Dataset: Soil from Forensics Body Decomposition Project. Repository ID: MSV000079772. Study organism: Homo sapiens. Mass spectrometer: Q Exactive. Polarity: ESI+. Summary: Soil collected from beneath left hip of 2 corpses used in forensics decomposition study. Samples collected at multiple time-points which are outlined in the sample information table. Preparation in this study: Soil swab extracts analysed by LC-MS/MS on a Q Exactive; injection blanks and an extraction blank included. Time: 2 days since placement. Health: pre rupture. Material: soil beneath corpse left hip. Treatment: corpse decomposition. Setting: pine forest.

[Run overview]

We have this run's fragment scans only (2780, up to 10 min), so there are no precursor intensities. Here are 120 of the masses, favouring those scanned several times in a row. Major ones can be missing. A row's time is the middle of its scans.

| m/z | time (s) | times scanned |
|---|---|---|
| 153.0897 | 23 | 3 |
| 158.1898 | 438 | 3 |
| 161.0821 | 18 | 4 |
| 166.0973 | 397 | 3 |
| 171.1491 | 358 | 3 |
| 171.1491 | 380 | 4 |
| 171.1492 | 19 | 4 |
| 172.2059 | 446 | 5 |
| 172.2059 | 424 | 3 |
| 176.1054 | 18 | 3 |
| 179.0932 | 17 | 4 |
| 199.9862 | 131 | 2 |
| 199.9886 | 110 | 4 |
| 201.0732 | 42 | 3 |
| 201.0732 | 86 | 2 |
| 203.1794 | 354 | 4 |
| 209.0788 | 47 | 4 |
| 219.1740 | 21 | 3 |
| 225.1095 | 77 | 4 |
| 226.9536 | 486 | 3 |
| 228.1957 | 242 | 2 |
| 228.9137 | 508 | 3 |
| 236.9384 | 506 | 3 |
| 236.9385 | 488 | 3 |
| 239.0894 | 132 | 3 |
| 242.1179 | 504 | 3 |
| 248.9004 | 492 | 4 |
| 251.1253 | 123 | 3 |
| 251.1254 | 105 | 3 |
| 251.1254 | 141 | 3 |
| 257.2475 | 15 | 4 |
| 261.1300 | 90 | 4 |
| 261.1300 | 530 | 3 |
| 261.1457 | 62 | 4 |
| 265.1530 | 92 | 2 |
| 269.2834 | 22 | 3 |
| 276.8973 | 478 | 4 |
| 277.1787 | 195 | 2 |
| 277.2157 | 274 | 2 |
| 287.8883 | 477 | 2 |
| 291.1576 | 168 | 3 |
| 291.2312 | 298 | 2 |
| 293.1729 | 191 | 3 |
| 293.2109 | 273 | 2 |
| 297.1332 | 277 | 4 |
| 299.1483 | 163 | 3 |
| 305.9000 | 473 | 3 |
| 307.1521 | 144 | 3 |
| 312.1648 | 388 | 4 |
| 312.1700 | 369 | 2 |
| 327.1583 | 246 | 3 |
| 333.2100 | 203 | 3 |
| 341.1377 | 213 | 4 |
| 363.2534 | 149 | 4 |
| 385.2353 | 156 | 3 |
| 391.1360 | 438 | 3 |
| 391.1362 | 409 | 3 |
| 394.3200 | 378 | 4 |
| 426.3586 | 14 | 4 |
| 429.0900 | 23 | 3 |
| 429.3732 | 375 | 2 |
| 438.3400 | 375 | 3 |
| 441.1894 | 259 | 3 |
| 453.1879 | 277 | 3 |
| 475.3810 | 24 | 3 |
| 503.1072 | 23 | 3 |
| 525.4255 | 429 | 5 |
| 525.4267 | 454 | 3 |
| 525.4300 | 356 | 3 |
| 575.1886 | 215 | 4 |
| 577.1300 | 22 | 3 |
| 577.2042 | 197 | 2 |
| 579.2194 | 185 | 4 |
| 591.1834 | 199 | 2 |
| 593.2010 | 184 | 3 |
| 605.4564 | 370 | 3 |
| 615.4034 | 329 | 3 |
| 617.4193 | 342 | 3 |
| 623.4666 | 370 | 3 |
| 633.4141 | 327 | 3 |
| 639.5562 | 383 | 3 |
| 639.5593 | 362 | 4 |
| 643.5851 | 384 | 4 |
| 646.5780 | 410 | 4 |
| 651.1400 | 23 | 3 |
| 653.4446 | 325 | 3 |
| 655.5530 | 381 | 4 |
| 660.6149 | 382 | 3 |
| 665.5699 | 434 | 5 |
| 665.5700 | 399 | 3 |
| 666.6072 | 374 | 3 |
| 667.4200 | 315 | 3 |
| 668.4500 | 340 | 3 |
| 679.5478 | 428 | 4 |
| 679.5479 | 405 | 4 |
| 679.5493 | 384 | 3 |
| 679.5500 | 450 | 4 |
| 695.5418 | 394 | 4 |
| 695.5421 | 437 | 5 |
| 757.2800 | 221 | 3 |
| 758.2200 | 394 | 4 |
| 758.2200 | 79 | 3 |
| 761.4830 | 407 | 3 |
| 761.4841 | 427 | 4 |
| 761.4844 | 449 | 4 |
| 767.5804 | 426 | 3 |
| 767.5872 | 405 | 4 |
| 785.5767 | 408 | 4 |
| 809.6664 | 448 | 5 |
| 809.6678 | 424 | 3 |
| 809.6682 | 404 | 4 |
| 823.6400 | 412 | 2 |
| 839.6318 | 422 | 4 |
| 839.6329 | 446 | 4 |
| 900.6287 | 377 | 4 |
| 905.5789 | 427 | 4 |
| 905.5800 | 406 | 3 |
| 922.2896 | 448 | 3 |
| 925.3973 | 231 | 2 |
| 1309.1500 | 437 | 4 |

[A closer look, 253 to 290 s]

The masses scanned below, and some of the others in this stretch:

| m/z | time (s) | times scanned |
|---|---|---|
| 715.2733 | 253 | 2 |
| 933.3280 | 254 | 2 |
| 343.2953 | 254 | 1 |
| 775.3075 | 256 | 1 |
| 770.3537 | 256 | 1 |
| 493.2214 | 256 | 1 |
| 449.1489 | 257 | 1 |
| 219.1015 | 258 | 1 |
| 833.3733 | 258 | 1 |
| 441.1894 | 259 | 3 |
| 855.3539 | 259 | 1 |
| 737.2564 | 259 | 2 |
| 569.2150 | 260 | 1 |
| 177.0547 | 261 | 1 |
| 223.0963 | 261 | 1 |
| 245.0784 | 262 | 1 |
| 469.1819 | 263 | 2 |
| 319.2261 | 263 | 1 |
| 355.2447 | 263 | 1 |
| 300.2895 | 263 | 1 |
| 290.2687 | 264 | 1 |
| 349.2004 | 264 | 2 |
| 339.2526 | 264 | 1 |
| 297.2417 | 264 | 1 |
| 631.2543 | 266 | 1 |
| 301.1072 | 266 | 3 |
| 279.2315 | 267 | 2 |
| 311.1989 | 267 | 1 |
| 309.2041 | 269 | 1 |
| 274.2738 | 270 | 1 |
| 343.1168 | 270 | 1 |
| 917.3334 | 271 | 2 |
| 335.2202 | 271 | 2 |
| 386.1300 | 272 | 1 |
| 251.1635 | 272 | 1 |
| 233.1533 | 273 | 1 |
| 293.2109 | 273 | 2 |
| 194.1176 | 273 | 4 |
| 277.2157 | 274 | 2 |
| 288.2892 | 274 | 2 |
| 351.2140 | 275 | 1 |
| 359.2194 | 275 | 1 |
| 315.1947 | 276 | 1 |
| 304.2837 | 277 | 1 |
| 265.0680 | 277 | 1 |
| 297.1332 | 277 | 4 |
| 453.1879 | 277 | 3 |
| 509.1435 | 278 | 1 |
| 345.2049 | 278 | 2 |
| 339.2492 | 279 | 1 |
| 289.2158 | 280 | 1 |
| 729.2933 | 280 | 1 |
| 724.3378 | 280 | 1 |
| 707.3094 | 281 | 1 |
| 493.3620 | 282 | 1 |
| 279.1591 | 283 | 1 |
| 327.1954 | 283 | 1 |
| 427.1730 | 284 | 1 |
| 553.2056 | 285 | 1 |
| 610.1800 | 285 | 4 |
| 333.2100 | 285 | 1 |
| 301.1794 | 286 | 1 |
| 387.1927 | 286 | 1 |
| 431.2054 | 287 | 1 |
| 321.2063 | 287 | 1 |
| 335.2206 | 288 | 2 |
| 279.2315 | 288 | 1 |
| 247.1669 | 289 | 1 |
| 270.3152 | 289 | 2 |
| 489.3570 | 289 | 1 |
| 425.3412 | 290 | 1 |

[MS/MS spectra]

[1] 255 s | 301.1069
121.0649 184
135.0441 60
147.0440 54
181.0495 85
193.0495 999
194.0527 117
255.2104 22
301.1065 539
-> The ion is C17H17O5+. Estimated probability 1.00.

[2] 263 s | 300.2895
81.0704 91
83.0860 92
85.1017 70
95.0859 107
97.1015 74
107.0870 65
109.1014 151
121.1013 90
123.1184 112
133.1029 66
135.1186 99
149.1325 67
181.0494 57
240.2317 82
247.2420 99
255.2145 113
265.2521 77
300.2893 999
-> The ion is C18H38NO2+. Estimated probability 0.98.

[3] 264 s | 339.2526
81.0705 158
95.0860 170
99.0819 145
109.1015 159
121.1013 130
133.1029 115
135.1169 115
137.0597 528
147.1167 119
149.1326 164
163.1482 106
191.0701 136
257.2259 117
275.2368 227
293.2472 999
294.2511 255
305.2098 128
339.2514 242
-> Ion C20H35O4+, likely [M+H]+ of C20H34O4; structure open. Estimated probability 0.84.

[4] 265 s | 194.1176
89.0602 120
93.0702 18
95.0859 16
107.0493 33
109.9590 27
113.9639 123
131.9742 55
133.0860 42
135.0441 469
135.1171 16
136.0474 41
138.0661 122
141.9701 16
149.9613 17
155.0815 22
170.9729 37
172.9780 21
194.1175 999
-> The ion is C11H16NO2+. Estimated probability 0.99.

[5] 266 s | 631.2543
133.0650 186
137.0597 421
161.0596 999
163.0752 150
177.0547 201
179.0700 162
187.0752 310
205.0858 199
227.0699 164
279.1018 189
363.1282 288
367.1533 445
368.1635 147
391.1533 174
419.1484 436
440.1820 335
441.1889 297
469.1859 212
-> Formula candidates: C36H39O10+, score 0.56. The first would be C36H38O10 as [M+H]+. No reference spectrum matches.

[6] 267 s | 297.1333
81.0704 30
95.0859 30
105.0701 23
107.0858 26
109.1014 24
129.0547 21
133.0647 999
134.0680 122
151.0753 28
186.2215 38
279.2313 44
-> Ion C15H21O6+, likely [M+H]+ of C15H20O6; structure open. Estimated probability 0.91.

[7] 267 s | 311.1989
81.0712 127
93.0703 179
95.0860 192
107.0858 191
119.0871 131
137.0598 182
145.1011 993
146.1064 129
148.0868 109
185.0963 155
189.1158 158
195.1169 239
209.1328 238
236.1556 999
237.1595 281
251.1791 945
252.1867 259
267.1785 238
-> Losses from the precursor: C2H4O2 to 251.1791. Low-mass fragments fit 148.0868 C8H10N3+, 145.1011 C11H13+, 107.0858 C8H11+, 95.0860 C7H11+, 93.0703 C7H9+. Formula candidates: C21H27O2+, score 0.28. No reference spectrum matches.

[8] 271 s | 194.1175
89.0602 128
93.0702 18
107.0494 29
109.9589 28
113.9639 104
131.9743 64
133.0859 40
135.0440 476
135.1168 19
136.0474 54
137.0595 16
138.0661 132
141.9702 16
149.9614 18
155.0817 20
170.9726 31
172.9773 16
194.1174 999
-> The ion is C11H16NO2+. Estimated probability 0.99.

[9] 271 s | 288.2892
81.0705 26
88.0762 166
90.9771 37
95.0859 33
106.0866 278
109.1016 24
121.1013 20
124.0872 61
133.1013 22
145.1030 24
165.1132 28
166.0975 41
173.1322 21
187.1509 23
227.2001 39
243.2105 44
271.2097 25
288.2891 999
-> The ion is C17H38NO2+. Estimated probability 0.97.

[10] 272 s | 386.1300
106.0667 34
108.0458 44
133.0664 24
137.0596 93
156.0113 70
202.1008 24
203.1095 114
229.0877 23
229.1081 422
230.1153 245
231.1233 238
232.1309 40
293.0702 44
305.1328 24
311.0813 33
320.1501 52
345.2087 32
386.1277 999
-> Ion C18H20N5O3S+, likely [M+H]+ of C18H19N5O3S; structure open. Estimated probability 0.95.
Ranked candidates for C18H19N5O3S [M+H]+: Nc1ccc(S(=O)(=O)Nc2nc3ccccc3nc2N2CCOCC2)cc1 0.11; something else 0.89

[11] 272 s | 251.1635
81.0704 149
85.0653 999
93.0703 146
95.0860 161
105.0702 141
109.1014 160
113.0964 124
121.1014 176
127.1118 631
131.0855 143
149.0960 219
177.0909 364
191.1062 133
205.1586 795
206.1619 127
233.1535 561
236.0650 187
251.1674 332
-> Ion C15H23O3+, likely [M+H]+ of C15H22O3; structure open. Estimated probability 0.84.

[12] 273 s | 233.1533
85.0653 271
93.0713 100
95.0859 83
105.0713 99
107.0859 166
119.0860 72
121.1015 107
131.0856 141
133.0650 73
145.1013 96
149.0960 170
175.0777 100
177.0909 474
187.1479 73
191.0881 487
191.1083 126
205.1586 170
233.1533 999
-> Appears at about the same time as scan 11, and together they fit one molecule, C15H22O3, as [M+H]+ there and [M+H-H2O]+ here. So this ion is probably C15H21O2+.
Ranked candidates for C15H20O2 [M+H]+: Alloalantolactone, C=C1C(=O)OC2CC3(C)CCCC(C)=C3CC12 0.14; something else 0.86

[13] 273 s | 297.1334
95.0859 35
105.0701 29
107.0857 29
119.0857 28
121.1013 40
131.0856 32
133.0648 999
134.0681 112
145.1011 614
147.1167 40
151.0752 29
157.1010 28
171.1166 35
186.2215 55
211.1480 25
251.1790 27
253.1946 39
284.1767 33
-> The ion is C15H21O6+. Estimated probability 0.99.

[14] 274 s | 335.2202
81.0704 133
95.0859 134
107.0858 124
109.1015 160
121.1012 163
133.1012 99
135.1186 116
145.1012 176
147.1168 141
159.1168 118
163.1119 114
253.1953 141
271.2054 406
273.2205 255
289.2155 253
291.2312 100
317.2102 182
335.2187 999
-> [M+H]+ of C20H30O4; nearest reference C1C(O)C2(CCC3C(C)(C(=O)O)CCCC3(C)C2=O)CC1(C)C=C, or a close isomer.

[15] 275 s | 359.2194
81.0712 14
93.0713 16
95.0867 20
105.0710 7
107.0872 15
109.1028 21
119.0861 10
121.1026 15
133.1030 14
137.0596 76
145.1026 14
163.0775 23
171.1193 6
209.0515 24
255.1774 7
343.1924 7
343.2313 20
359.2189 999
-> Ion C20H32NaO4+, likely [M+Na]+ of C20H32O4; structure open.

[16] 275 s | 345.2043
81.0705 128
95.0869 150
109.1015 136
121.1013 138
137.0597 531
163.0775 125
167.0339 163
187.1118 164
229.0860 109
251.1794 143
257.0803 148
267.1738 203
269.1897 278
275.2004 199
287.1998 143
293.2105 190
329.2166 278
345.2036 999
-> Low-mass fragments fit 121.1013 C9H13+, 109.1015 C8H13+, 81.0705 C6H9+. No confident formula. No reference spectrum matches.

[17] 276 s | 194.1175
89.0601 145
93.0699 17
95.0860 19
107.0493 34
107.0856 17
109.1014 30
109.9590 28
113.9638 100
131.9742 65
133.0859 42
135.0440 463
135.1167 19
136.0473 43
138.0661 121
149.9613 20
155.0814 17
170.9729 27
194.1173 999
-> The ion is C11H16NO2+. Estimated probability 0.99.

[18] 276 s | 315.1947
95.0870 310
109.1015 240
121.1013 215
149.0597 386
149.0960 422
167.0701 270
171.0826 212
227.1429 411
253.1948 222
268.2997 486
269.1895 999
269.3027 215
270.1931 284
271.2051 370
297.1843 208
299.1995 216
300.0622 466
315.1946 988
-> The ion is C20H27O3+. Estimated probability 1.00.

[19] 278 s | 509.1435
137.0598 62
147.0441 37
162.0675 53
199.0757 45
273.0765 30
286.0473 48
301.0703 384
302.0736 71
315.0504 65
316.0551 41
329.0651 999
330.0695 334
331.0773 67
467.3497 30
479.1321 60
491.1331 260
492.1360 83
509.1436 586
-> The ion is C27H25O10+. Estimated probability 0.99.

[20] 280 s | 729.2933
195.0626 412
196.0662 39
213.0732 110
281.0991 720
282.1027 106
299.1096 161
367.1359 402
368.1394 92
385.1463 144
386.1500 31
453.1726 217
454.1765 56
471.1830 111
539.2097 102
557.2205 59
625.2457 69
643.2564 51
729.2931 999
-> Ion C32H50NaO17+, likely [M+Na]+ of C32H50O17; structure open. Estimated probability 0.99. Likely class: Carboxylic acids and derivatives.
Ranked candidates for C32H50O17 [M+Na]+: CC(O)CC(=O)OC(C)CC(=O)OC(C)CC(=O)OC(C)CC(=O)OC(C)CC(=O)OC(C)CC(=O)OC(C)CC(=O)OC(C)CC(=O)O (in silico) 0.23; something else 0.77

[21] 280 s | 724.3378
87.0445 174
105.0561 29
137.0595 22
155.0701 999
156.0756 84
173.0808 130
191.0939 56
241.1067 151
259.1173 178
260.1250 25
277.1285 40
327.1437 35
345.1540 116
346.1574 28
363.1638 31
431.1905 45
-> Elutes with scan 20, and together they fit one molecule, C32H50O17, as [M+Na]+ there and [M+NH4]+ here. That would make the ion C32H54NO17+.
Ranked candidates for C32H50O17 [M+NH4]+: CC(O)CC(=O)OC(C)CC(=O)OC(C)CC(=O)OC(C)CC(=O)OC(C)CC(=O)OC(C)CC(=O)OC(C)CC(=O)OC(C)CC(=O)O (in silico) 0.24; something else 0.76

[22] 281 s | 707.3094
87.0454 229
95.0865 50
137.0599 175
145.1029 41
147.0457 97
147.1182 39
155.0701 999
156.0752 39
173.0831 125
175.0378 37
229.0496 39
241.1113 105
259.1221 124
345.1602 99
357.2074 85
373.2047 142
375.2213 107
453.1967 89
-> Elutes with scan 20, and together they fit one molecule, C32H50O17, as [M+Na]+ there and [M+H]+ here. The ion is then C32H51O17+.
Ranked candidates for C32H50O17 [M+H]+: CC(O)CC(=O)OC(C)CC(=O)OC(C)CC(=O)OC(C)CC(=O)OC(C)CC(=O)OC(C)CC(=O)OC(C)CC(=O)OC(C)CC(=O)O (in silico) 0.17; CCC(O)C(=O)OC(CC)C(=O)OC(CC)C(=O)OC(CC)C(=O)OC(CC)C(=O)OC(CC)C(=O)OC(CC)C(=O)OC(CC)C(=O)O 0.04; something else 0.79

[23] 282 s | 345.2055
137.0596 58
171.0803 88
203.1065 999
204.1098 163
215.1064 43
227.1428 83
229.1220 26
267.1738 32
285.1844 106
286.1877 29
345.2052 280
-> The ion is C21H29O4+. Estimated probability 1.00.

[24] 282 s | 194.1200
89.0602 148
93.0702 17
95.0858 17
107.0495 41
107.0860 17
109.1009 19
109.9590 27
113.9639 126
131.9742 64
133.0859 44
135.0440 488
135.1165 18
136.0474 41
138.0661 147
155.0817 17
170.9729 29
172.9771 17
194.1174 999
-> The ion is C11H16NO2+. Estimated probability 0.92.

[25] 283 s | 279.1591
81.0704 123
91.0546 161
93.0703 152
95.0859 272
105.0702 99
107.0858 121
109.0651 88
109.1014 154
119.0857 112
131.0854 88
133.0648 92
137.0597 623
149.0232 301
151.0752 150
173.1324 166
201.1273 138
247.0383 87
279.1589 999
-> Ion C16H23O4+, likely [M+H]+ of C16H22O4; structure open. Estimated probability 0.86.
Ranked candidates for C16H22O4 [M+H]+: COC(=O)C1(C)CCCC2(C)C3=C(CCC12)C(=O)OC3 0.08; COC(=O)C1(C)CCCC2(C)C3=C(CCC12)COC3=O 0.04; something else 0.88

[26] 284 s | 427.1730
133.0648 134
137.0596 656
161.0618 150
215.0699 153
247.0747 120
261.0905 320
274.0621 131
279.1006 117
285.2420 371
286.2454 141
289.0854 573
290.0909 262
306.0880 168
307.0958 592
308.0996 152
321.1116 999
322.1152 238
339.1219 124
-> No confident formula. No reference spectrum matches.

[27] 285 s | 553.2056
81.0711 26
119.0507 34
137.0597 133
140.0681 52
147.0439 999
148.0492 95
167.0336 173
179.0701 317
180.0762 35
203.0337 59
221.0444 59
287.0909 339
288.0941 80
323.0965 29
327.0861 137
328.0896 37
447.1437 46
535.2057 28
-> Ion formula probably C30H33O10+. Estimated probability 0.57.

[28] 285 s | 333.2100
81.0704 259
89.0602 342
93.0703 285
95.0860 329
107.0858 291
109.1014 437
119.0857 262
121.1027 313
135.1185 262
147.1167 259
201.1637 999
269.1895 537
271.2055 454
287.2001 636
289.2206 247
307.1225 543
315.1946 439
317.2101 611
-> Losses from the precursor: CO2 to 289.2206. Low-mass fragments fit 109.1014 C8H13+, 107.0858 C8H11+, 95.0860 C7H11+, 93.0703 C7H9+, 89.0602 C4H9O2+. No confident formula. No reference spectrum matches.

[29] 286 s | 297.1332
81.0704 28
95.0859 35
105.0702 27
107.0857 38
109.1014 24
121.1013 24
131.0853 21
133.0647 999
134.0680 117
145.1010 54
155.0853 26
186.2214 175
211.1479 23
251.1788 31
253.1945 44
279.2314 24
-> Ion C15H21O6+, likely [M+H]+ of C15H20O6; structure open. Estimated probability 0.73.

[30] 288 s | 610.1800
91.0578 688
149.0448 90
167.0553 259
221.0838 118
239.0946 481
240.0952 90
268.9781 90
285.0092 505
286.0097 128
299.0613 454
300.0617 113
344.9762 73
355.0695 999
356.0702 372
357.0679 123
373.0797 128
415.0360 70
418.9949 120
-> Reads as siloxane background ion. Estimated probability 0.95.

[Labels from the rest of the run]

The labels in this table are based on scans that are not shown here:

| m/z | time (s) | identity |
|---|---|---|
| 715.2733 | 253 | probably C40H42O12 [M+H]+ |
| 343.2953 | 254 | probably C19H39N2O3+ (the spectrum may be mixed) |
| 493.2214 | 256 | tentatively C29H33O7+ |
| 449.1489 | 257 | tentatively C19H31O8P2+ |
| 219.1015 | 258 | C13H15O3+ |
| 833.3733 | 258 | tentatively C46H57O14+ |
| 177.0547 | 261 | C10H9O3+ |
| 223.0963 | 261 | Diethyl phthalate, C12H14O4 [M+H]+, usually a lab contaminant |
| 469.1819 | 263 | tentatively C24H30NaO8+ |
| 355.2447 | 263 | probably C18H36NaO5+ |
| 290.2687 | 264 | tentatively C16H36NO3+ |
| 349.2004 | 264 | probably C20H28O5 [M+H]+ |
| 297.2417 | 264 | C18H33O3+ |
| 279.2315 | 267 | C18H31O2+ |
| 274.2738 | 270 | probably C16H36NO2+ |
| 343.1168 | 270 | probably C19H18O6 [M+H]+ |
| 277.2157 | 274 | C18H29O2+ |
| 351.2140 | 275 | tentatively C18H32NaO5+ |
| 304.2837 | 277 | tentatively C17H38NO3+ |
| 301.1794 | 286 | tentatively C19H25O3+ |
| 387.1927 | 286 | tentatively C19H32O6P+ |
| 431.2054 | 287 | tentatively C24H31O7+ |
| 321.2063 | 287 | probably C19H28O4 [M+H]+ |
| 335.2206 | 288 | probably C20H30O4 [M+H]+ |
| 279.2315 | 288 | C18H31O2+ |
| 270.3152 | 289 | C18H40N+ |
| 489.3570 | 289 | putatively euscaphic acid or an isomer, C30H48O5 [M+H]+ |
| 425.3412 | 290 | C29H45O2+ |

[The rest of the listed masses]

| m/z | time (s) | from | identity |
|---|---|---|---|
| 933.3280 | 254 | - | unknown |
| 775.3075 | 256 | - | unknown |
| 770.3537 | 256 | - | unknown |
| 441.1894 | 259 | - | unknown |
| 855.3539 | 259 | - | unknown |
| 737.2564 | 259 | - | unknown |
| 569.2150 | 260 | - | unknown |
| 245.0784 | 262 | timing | probably [M+Na]+ of the molecule that gives 223.0963 (Diethyl phthalate), usually a lab contaminant |
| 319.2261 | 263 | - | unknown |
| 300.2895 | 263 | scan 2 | C18H38NO2+ |
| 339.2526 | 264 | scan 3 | probably C20H34O4 [M+H]+ |
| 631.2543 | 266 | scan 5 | unknown |
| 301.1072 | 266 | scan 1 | C17H17O5+ |
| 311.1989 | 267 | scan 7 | unknown |
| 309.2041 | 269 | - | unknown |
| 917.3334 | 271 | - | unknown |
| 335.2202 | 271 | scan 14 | tentatively C=CC1(C)CC(O)C2(CCC3C(C)(C(=O)O)CCCC3(C)C2=O)C1 or an isomer, C20H30O4 [M+H]+ |
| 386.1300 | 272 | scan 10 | probably C18H19N5O3S [M+H]+ |
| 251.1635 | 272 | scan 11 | probably C15H22O3 [M+H]+ |
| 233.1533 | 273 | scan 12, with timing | probably [M+H-H2O]+ of the molecule that gives 251.1635 (C15H22O3) |
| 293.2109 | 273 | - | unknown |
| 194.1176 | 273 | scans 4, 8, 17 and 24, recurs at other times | C11H16NO2+ (perhaps background, or a peak's tail) |
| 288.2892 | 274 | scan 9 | C17H38NO2+ |
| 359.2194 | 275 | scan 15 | probably C20H32O4 [M+Na]+ |
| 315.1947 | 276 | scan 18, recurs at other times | C20H27O3+ (perhaps background, or a peak's tail) |
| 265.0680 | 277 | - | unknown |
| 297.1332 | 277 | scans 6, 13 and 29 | probably C15H20O6 [M+H]+ |
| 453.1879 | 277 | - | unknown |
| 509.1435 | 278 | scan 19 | C27H25O10+ |
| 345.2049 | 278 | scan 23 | C21H29O4+ |
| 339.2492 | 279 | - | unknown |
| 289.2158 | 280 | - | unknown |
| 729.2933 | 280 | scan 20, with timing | probably [M+Na]+ of the molecule that gives 707.3094 (C32H50O17) |
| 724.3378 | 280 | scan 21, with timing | probably [M+NH4]+ of the molecule that gives 707.3094 (C32H50O17) |
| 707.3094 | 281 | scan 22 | probably C32H50O17 [M+H]+ |
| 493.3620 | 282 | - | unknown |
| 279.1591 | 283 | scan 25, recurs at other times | probably C16H22O4 [M+H]+ (perhaps background, or a peak's tail) |
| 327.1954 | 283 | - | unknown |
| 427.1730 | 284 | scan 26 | unknown |
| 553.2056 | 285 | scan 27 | tentatively C30H33O10+ |
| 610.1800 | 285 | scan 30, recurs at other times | probably a siloxane background ion (perhaps background, or a peak's tail) |
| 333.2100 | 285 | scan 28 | unknown |
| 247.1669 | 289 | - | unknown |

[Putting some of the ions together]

- At 261 s, 2 masses probably come from one molecule, Diethyl phthalate (C12H14O4), usually a lab contaminant: 223.0963 [M+H]+ and 245.0784 [M+Na]+.
- At 272 s, 2 masses probably come from one molecule, C15H22O3: 251.1635 [M+H]+ and 233.1533 [M+H-H2O]+.
- At 281 s, 3 masses probably come from one molecule, C32H50O17: 707.3094 [M+H]+, 729.2933 [M+Na]+ and 724.3378 [M+NH4]+.